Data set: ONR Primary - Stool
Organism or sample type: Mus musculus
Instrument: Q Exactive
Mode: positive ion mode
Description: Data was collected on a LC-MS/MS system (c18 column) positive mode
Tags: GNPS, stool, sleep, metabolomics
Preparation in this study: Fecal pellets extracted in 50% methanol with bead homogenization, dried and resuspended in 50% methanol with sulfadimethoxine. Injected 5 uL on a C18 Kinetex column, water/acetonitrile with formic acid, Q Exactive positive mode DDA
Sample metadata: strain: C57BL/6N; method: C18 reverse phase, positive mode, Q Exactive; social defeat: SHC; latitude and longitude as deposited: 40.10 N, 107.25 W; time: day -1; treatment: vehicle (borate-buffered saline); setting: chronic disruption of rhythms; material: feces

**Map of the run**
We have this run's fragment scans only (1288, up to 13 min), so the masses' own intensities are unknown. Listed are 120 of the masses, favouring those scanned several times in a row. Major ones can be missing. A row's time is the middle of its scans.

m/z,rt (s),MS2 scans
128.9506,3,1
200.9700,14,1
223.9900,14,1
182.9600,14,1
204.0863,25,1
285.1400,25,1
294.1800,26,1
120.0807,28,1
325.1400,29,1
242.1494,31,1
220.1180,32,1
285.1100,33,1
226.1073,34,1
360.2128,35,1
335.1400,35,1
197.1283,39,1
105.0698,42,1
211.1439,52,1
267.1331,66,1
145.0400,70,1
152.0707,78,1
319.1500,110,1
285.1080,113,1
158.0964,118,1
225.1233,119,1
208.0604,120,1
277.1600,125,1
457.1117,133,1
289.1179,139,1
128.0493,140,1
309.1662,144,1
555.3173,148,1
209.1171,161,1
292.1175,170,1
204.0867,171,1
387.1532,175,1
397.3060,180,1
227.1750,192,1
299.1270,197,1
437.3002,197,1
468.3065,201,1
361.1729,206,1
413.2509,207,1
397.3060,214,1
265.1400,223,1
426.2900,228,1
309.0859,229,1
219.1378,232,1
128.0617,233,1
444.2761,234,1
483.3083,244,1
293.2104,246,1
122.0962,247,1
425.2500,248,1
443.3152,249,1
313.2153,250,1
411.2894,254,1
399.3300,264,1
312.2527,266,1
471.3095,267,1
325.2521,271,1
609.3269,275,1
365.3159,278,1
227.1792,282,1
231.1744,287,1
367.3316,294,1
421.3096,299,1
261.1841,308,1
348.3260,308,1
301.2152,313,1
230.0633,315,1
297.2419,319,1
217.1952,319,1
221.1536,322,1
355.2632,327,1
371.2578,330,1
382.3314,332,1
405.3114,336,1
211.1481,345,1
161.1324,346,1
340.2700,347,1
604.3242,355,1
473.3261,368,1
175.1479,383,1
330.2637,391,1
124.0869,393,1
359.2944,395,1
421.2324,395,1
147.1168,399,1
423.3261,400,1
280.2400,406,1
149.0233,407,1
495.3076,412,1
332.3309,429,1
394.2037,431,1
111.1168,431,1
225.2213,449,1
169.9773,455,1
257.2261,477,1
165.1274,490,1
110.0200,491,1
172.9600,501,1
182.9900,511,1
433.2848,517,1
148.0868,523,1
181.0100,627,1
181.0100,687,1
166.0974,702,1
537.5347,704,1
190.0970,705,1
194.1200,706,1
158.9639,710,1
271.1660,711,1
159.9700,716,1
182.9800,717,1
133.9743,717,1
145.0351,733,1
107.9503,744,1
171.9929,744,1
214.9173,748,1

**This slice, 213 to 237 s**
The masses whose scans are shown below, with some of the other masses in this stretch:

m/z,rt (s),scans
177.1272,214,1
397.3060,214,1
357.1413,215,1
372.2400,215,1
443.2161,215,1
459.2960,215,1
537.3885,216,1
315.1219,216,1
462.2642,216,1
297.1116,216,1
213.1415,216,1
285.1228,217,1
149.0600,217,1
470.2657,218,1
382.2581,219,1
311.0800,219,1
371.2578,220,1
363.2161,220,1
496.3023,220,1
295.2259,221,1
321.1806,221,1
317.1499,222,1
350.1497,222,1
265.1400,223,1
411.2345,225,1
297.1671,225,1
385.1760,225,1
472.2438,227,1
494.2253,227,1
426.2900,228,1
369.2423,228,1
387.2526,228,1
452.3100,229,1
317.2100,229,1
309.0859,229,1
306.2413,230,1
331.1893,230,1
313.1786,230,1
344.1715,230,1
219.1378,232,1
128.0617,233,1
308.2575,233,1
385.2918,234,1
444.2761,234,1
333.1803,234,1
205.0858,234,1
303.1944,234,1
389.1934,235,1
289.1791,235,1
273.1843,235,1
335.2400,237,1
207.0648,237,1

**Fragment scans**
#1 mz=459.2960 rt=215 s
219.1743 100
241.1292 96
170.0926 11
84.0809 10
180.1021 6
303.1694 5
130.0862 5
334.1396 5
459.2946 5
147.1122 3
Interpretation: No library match. Candidate ion formulas, none certain: C25H39N4O4+ 0.54. If right, neutral C25H38N4O4, [M+H]+. If C25H39N4O4+: peaks explained: 303.1694 C17H23N2O3+, 241.1292 C10H17N4O3+, 219.1743 C15H23O+, 180.1021 C10H14NO2+, 170.0926 C7H12N3O2+, 130.0862 C6H12NO2+, 84.0809 C5H10N+.

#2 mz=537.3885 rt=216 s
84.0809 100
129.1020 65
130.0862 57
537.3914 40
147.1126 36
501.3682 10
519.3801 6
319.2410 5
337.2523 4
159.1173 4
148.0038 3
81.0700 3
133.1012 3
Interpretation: C30H53N2O6+; most likely C30H52N2O6 as [M+H]+. No structure assigned. Estimated probability 0.96. Class: Steroids and steroid derivatives.
Ranked candidates for C30H52N2O6 [M+H]+: 0.07 Lys-bMCA, CC(CCC(=O)NC(CCCCN)C(=O)O)C1CCC2C3C(O)C(O)C4CC(O)CCC4(C)C3CCC12C (in silico); 0.05 Lys-CA, CC(CCC(=O)NC(CCCCN)C(=O)O)C1CCC2C3C(O)CC4CC(O)CCC4(C)C3CC(O)C12C; 0.88 other
Peak formulas, by exact mass: 84.0809 = C5H10N+; 129.1020 = C6H13N2O+; 130.0862 = C6H12NO2+; 147.1126 = C6H15N2O2+; 501.3682 = C30H49N2O4+ (2 H2O lost); 519.3801 = C30H51N2O5+ (H2O lost); 537.3914 = C30H53N2O6+ (precursor)

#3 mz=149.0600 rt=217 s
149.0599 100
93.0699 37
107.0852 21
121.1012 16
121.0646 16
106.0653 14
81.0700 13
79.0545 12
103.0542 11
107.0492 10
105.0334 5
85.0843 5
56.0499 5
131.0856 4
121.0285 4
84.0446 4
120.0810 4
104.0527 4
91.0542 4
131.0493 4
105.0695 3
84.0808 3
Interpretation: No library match. No formula scored well. Precursor loses CO to 121.0646, C2H4 to 121.0285, C2H2O to 107.0492, CH2O2 to 103.0542. By mass alone: 121.0646 C8H9O+, 107.0492 C7H7O+, 105.0695 C8H9+, 103.0542 C8H7+, 93.0699 C7H9+, 91.0542 C7H7+, 84.0808 C5H10N+, 79.0545 C6H7+, 56.0499 C3H6N+.

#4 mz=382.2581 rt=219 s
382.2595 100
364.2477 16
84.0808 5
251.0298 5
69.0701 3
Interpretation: The ion is C21H36NO5+. Estimated probability 0.93.
Ranked candidates for C21H35NO5 [M+H]+: 0.12 COC1CC(O)C2C(CN(C)C3C4CC5OCOC5CC4CCC23)C1OC; 0.88 other
Peak formulas, by exact mass: 69.0701 = C5H9+; 84.0808 = C5H10N+; 364.2477 = C21H34NO4+ (H2O lost); 382.2595 = C21H36NO5+ (precursor)

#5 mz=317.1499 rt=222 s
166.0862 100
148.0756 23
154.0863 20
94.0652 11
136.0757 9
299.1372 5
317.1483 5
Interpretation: C17H21N2O4+; most likely C17H20N2O4 as [M+H]+. No structure assigned. Estimated probability 0.92.
Peak formulas, by exact mass: 94.0652 = C6H8N+; 136.0757 = C8H10NO+; 148.0756 = C9H10NO+; 154.0863 = C8H12NO2+; 166.0862 = C9H12NO2+; 317.1483 = C17H21N2O4+ (precursor)

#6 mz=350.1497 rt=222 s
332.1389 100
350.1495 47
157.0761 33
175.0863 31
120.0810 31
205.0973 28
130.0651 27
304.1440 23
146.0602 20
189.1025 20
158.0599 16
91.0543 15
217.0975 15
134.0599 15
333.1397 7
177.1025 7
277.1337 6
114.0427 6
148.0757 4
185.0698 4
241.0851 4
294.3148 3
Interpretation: [M+H]+ of C20H19N3O3; a weak lead is O=C1NC(Cc2ccccc2)C(=O)N2C1CC1(O)c3ccccc3NC21 or something close to it. Estimated probability 0.51.
Peak formulas, by exact mass: 91.0543 = C7H7+; 120.0810 = C8H10N+; 130.0651 = C9H8N+; 134.0599 = C8H8NO+; 146.0602 = C9H8NO+; 148.0757 = C9H10NO+; 157.0761 = C10H9N2+; 158.0599 = C10H8NO+; 175.0863 = C10H11N2O+; 177.1025 = C10H13N2O+; 189.1025 = C11H13N2O+; 205.0973 = C11H13N2O2+; 217.0975 = C12H13N2O2+; 277.1337 = C18H17N2O+ (C2H3NO2 lost); 304.1440 = C19H18N3O+ (CH2O2 lost); 332.1389 = C20H18N3O2+ (H2O lost); 350.1495 = C20H20N3O3+ (precursor)

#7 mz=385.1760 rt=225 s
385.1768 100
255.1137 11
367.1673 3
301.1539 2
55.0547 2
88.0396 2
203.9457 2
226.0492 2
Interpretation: Best ion formula, uncertain: C21H25N2O5+. Estimated probability 0.65.
Peak formulas, by exact mass: 55.0547 = C4H7+; 88.0396 = C3H6NO2+; 226.0492 = C13H8NO3+; 255.1137 = C15H15N2O2+; 301.1539 = C17H21N2O3+ (C4H4O2 lost); 385.1768 = C21H25N2O5+ (precursor)

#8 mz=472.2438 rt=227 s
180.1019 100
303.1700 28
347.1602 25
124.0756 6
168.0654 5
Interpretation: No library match. Candidate ion formulas, none certain: C25H34N3O6+ 0.54. If right, neutral C25H33N3O6, [M+H]+. If C25H34N3O6+: assigned product ions: 347.1602 C18H23N2O5+, 303.1700 C17H23N2O3+, 180.1019 C10H14NO2+, 168.0654 C8H10NO3+, 124.0756 C7H10NO+.

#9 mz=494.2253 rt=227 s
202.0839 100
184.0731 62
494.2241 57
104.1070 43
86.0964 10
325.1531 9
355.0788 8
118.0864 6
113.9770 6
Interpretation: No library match. Candidate ion formulas, none certain: C25H33N3NaO6+ 0.20. By mass alone: 118.0864 C5H12NO2+, 104.1070 C5H14NO+, 86.0964 C5H12N+.

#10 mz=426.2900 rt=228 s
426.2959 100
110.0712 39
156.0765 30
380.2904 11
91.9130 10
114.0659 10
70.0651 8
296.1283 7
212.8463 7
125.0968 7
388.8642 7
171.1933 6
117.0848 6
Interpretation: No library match. No formula scored well. By mass alone: 156.0765 C6H10N3O2+, 114.0659 C4H8N3O+, 110.0712 C5H8N3+, 70.0651 C4H8N+.

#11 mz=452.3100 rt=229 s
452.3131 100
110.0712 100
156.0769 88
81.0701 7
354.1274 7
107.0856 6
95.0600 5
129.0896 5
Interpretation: C24H42N3O5+; most likely C24H41N3O5 as [M+H]+. No structure assigned. A better scan would help confirm this. Estimated probability 0.75.
Ranked candidates for C24H41N3O5 [M+H]+: 0.09 O=C(O)CCCCCCCCCCCCCCCCC(=O)NC(Cc1cnc[nH]1)C(=O)O (in silico); 0.03 O=C(CCCCCCCC1OC1CCCCCCCCO)NC(Cc1cnc[nH]1)C(=O)O (in silico); 0.88 other
Peak formulas, by exact mass: 81.0701 = C6H9+; 95.0600 = C5H7N2+; 107.0856 = C8H11+; 110.0712 = C5H8N3+; 156.0769 = C6H10N3O2+; 452.3131 = C24H42N3O5+ (precursor)

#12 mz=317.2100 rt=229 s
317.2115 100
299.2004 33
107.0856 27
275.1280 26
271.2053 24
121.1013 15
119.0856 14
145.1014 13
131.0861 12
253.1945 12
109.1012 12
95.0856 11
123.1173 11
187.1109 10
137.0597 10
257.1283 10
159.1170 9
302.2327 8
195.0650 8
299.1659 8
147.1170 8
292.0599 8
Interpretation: Best ion formula, uncertain: C20H29O3+. Estimated probability 0.80.
Peak formulas, by exact mass: 95.0856 = C7H11+; 107.0856 = C8H11+; 109.1012 = C8H13+; 119.0856 = C9H11+; 121.1013 = C9H13+; 123.1173 = C9H15+; 131.0861 = C10H11+; 137.0597 = C8H9O2+; 145.1014 = C11H13+; 147.1170 = C11H15+; 159.1170 = C12H15+; 187.1109 = C13H15O+; 253.1945 = C19H25+ (CH2O2 + H2O lost); 271.2053 = C19H27O+ (CH2O2 lost); 299.2004 = C20H27O2+ (H2O lost); 317.2115 = C20H29O3+ (precursor)

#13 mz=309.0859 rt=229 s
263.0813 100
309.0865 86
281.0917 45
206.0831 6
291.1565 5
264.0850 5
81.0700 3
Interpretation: Likely Flazin, O=C(O)c1cc2c([nH]c3ccccc32)c(-c2ccc(CO)o2)n1 (C17H12N2O4, [M+H]+). Estimated probability 0.76.
Ranked candidates for C17H12N2O4 [M+H]+: 0.76 Flazin, O=C(O)c1cc2c([nH]c3ccccc32)c(-c2ccc(CO)o2)n1; 0.24 other
Peak formulas, by exact mass: 263.0813 = C16H11N2O2+ (CH2O2 lost); 281.0917 = C16H13N2O3+ (CO lost); 309.0865 = C17H13N2O4+ (precursor)

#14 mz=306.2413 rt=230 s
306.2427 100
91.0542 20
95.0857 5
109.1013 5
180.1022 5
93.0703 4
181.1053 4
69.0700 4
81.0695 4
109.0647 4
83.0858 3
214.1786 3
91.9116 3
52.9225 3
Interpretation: Best ion formula, uncertain: C19H32NO2+. A better scan would help confirm this. Estimated probability 0.54.
Ranked candidates for C19H32NO2 [M]+: 0.10 C[N+](C)(CCCCCCCCCC(=O)O)Cc1ccccc1 (in silico); 0.90 other
Peak formulas, by exact mass: 69.0700 = C5H9+; 81.0695 = C6H9+; 83.0858 = C6H11+; 91.0542 = C7H7+; 93.0703 = C7H9+; 95.0857 = C7H11+; 109.0647 = C7H9O+; 109.1013 = C8H13+; 180.1022 = C10H14NO2+; 306.2427 = C19H32NO2+ (precursor)

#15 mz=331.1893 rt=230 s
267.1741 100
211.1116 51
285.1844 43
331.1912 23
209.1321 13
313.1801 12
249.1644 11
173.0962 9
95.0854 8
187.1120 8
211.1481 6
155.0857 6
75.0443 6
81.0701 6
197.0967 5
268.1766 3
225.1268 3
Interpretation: [M+H]+ of C20H26O4; a weak lead is 15-Hydroxy-7-oxodehydroabietic acid, CC(C)(O)c1ccc2c(c1)C(=O)CC1C(C)(C(=O)O)CCCC21C or something close to it. Estimated probability 0.67.
Ranked candidates for C20H26O4 [M+H]+: 0.24 15-Hydroxy-7-oxodehydroabietic acid, CC(C)(O)c1ccc2c(c1)C(=O)CC1C(C)(C(=O)O)CCCC21C; 0.12 C=C(CO)c1ccc2c(c1)C(O)CC1C(C)(C(=O)O)CCCC21C; 0.64 other
Peak formulas, by exact mass: 75.0443 = C3H7O2+; 81.0701 = C6H9+; 95.0854 = C7H11+; 155.0857 = C12H11+; 173.0962 = C12H13O+; 187.1120 = C13H15O+; 197.0967 = C14H13O+; 209.1321 = C16H17+; 211.1116 = C15H15O+; 211.1481 = C16H19+; 249.1644 = C19H21+; 267.1741 = C19H23O+ (CH2O2 + H2O lost); 285.1844 = C19H25O2+ (CH2O2 lost); 313.1801 = C20H25O3+ (H2O lost); 331.1912 = C20H27O4+ (precursor)

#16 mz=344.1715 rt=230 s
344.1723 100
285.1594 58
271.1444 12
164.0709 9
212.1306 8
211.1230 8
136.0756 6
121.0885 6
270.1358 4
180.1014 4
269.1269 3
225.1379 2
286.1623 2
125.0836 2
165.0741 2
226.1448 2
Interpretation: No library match. No formula scored well. Precursor loses C5H8O4 to 212.1306. By mass alone: 136.0756 C8H10NO+.

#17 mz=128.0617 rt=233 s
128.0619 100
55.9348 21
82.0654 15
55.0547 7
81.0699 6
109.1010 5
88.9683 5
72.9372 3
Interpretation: Likely inorganic or metal-containing ion. A better scan would help confirm this. Estimated probability 0.77.

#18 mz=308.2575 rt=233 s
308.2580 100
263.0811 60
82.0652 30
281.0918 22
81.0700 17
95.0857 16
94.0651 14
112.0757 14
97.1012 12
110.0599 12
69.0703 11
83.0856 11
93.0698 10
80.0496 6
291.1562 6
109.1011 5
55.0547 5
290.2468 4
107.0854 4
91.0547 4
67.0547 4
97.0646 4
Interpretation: Best ion formula, uncertain: C19H34NO2+. A better scan would help confirm this. Estimated probability 0.90.
Ranked candidates for C19H33NO2 [M+H]+: 0.13 CCC=C(C)C(O)CC(C)C=C1CN2CCCC2C(C)(O)C1; 0.07 3-methyl-4-tridecyl-1H-pyrrole-2-carboxylic acid, CCCCCCCCCCCCCc1c[nH]c(C(=O)O)c1C; 0.06 COC(C(C)C(C)C(O)C1=CCC(C)C=C1)C1CCCN1C; 0.74 other
Peak formulas, by exact mass: 55.0547 = C4H7+; 67.0547 = C5H7+; 69.0703 = C5H9+; 80.0496 = C5H6N+; 81.0700 = C6H9+; 82.0652 = C5H8N+; 83.0856 = C6H11+; 91.0547 = C7H7+; 93.0698 = C7H9+; 94.0651 = C6H8N+; 95.0857 = C7H11+; 97.0646 = C6H9O+; 97.1012 = C7H13+; 107.0854 = C8H11+; 109.1011 = C8H13+; 110.0599 = C6H8NO+; 112.0757 = C6H10NO+; 308.2580 = C19H34NO2+ (precursor)

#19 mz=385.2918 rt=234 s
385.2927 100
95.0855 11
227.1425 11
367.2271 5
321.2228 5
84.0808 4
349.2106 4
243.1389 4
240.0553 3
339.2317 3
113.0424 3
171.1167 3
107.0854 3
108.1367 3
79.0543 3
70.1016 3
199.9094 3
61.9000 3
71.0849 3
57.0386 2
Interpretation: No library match. No formula scored well. By mass alone: 171.1167 C13H15+, 107.0854 C8H11+, 95.0855 C7H11+, 84.0808 C5H10N+, 79.0543 C6H7+.

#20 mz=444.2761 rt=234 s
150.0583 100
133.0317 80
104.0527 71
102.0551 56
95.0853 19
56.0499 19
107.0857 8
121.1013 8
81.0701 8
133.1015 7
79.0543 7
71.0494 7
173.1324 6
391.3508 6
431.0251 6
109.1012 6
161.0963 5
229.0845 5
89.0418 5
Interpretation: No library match. Candidate ion formulas, none certain: C23H42NO5S+ 0.31. By mass alone: 173.1324 C13H17+, 133.1015 C10H13+, 121.1013 C9H13+, 109.1012 C8H13+, 107.0857 C8H11+, 102.0551 C4H8NO2+, 95.0853 C7H11+, 81.0701 C6H9+, 79.0543 C6H7+, 71.0494 C4H7O+, 56.0499 C3H6N+.

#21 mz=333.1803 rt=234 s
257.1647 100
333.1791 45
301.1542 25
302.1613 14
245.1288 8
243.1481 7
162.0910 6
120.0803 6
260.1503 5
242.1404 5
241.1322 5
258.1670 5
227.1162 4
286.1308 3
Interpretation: C18H25N2O4+; most likely C18H24N2O4 as [M+H]+. No structure assigned. Estimated probability 0.98.
Peak formulas, by exact mass: 120.0803 = C8H10N+; 162.0910 = C10H12NO+; 245.1288 = C14H17N2O2+ (C4H8O2 lost); 257.1647 = C16H21N2O+ (C2H4O3 lost); 301.1542 = C17H21N2O3+ (CH4O lost); 333.1791 = C18H25N2O4+ (precursor)

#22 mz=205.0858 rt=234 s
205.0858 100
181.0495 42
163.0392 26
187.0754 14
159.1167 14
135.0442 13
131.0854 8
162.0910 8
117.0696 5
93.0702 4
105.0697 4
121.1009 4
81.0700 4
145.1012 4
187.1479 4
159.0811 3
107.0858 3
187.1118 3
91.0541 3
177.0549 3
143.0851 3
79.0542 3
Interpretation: The ion is C12H13O3+. Estimated probability 0.98.
Peak formulas, by exact mass: 79.0542 = C6H7+; 81.0700 = C6H9+; 91.0541 = C7H7+; 93.0702 = C7H9+; 105.0697 = C8H9+; 107.0858 = C8H11+ (C4H2O3 lost); 117.0696 = C9H9+ (C3H4O3 lost); 121.1009 = C9H13+ (C3O3 lost); 131.0854 = C10H11+ (C2H2O3 lost); 135.0442 = C8H7O2+ (C4H6O lost); 143.0851 = C11H11+ (CH2O3 lost); 159.0811 = C11H11O+ (CH2O2 lost); 163.0392 = C9H7O3+ (C3H6 lost); 177.0549 = C10H9O3+ (C2H4 lost); 187.0754 = C12H11O2+ (H2O lost); 205.0858 = C12H13O3+ (precursor)

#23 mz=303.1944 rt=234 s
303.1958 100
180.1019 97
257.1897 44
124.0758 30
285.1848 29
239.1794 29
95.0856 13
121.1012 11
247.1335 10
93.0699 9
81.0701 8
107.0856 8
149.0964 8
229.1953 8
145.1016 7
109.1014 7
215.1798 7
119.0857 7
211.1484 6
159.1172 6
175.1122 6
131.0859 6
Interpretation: The ion is C19H27O3+. This ion alone may not settle the call.

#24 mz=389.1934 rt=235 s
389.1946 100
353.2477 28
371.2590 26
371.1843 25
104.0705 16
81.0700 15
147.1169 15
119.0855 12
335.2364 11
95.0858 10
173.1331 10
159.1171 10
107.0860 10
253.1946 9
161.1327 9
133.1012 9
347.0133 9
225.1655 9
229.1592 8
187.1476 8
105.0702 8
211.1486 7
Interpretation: Best ion formula, uncertain: C20H30NaO6+. Estimated probability 0.80.
Peak formulas, by exact mass: 81.0700 = C6H9+; 95.0858 = C7H11+; 105.0702 = C8H9+; 107.0860 = C8H11+; 119.0855 = C9H11+; 133.1012 = C10H13+; 147.1169 = C11H15+; 159.1171 = C12H15+; 161.1327 = C12H17+; 173.1331 = C13H17+; 187.1476 = C14H19+; 211.1486 = C16H19+; 229.1592 = C16H21O+; 253.1946 = C19H25+; 371.1843 = C20H28NaO5+ (H2O lost); 389.1946 = C20H30NaO6+ (precursor)

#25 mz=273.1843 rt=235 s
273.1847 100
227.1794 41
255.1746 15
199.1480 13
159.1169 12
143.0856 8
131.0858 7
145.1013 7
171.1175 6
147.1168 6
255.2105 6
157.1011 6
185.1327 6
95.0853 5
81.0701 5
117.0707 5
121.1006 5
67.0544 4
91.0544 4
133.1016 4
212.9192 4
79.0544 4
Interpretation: The ion is C18H25O2+. Estimated probability 1.00.
Peak formulas, by exact mass: 67.0544 = C5H7+; 79.0544 = C6H7+; 81.0701 = C6H9+; 91.0544 = C7H7+; 95.0853 = C7H11+; 117.0707 = C9H9+; 121.1006 = C9H13+; 131.0858 = C10H11+; 133.1016 = C10H13+; 143.0856 = C11H11+; 145.1013 = C11H13+; 147.1168 = C11H15+; 157.1011 = C12H13+; 159.1169 = C12H15+; 171.1175 = C13H15+; 185.1327 = C14H17+ (C4H8O2 lost); 199.1480 = C15H19+ (C3H6O2 lost); 227.1794 = C17H23+ (CH2O2 lost); 255.1746 = C18H23O+ (H2O lost); 273.1847 = C18H25O2+ (precursor)

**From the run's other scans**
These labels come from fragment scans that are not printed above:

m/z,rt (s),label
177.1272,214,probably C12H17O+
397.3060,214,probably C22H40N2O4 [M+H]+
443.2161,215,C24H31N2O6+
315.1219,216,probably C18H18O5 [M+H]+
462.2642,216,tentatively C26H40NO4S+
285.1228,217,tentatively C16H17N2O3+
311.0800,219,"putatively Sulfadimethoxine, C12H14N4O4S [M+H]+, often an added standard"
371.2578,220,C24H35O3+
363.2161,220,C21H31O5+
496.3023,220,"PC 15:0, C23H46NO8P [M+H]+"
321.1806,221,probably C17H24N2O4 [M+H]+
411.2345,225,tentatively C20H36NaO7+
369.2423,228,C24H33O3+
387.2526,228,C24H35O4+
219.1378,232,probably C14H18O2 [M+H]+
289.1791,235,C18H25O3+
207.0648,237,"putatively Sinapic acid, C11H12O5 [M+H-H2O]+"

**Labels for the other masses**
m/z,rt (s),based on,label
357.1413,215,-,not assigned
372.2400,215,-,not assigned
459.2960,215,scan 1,not assigned
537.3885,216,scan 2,probably C30H52N2O6 [M+H]+
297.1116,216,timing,probably [M+H-H2O]+ of the molecule that gives 315.1219 (C18H18O5)
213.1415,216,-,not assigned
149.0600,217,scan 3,not assigned
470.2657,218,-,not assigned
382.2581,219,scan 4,C21H36NO5+
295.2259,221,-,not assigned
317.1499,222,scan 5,probably C17H20N2O4 [M+H]+
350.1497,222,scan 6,"tentatively O=C1NC(Cc2ccccc2)C(=O)N2C1CC1(O)c3ccccc3NC21 or an isomer, C20H19N3O3 [M+H]+"
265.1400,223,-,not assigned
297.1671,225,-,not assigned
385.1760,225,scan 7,tentatively C21H25N2O5+
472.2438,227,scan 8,not assigned
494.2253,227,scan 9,not assigned
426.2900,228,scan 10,not assigned
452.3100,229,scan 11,probably C24H41N3O5 [M+H]+
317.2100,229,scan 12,tentatively C20H29O3+
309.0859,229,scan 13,"likely Flazin, C17H12N2O4 [M+H]+"
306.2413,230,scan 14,tentatively C19H32NO2+
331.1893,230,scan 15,"tentatively 15-Hydroxy-7-oxodehydroabietic acid or an isomer, C20H26O4 [M+H]+"
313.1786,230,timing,probably [M+H-H2O]+ of the molecule that gives 331.1893 (tentatively 15-Hydroxy-7-oxodehydroabietic acid or an isomer)
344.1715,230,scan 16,not assigned
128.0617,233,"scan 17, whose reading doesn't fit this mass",not assigned
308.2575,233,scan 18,tentatively C19H34NO2+
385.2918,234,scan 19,not assigned
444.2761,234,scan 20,not assigned
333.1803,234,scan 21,probably C18H24N2O4 [M+H]+
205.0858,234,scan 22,C12H13O3+
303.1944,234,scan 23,probably C19H27O3+
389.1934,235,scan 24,tentatively C20H30NaO6+
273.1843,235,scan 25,C18H25O2+
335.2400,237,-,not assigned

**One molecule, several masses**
- At 216 s, 2 masses probably come from one molecule, C18H18O5: 315.1219 [M+H]+ and 297.1116 [M+H-H2O]+.
- At 230 s, 2 masses probably come from one molecule, tentatively 15-Hydroxy-7-oxodehydroabietic acid or an isomer (C20H26O4): 331.1893 [M+H]+ and 313.1786 [M+H-H2O]+.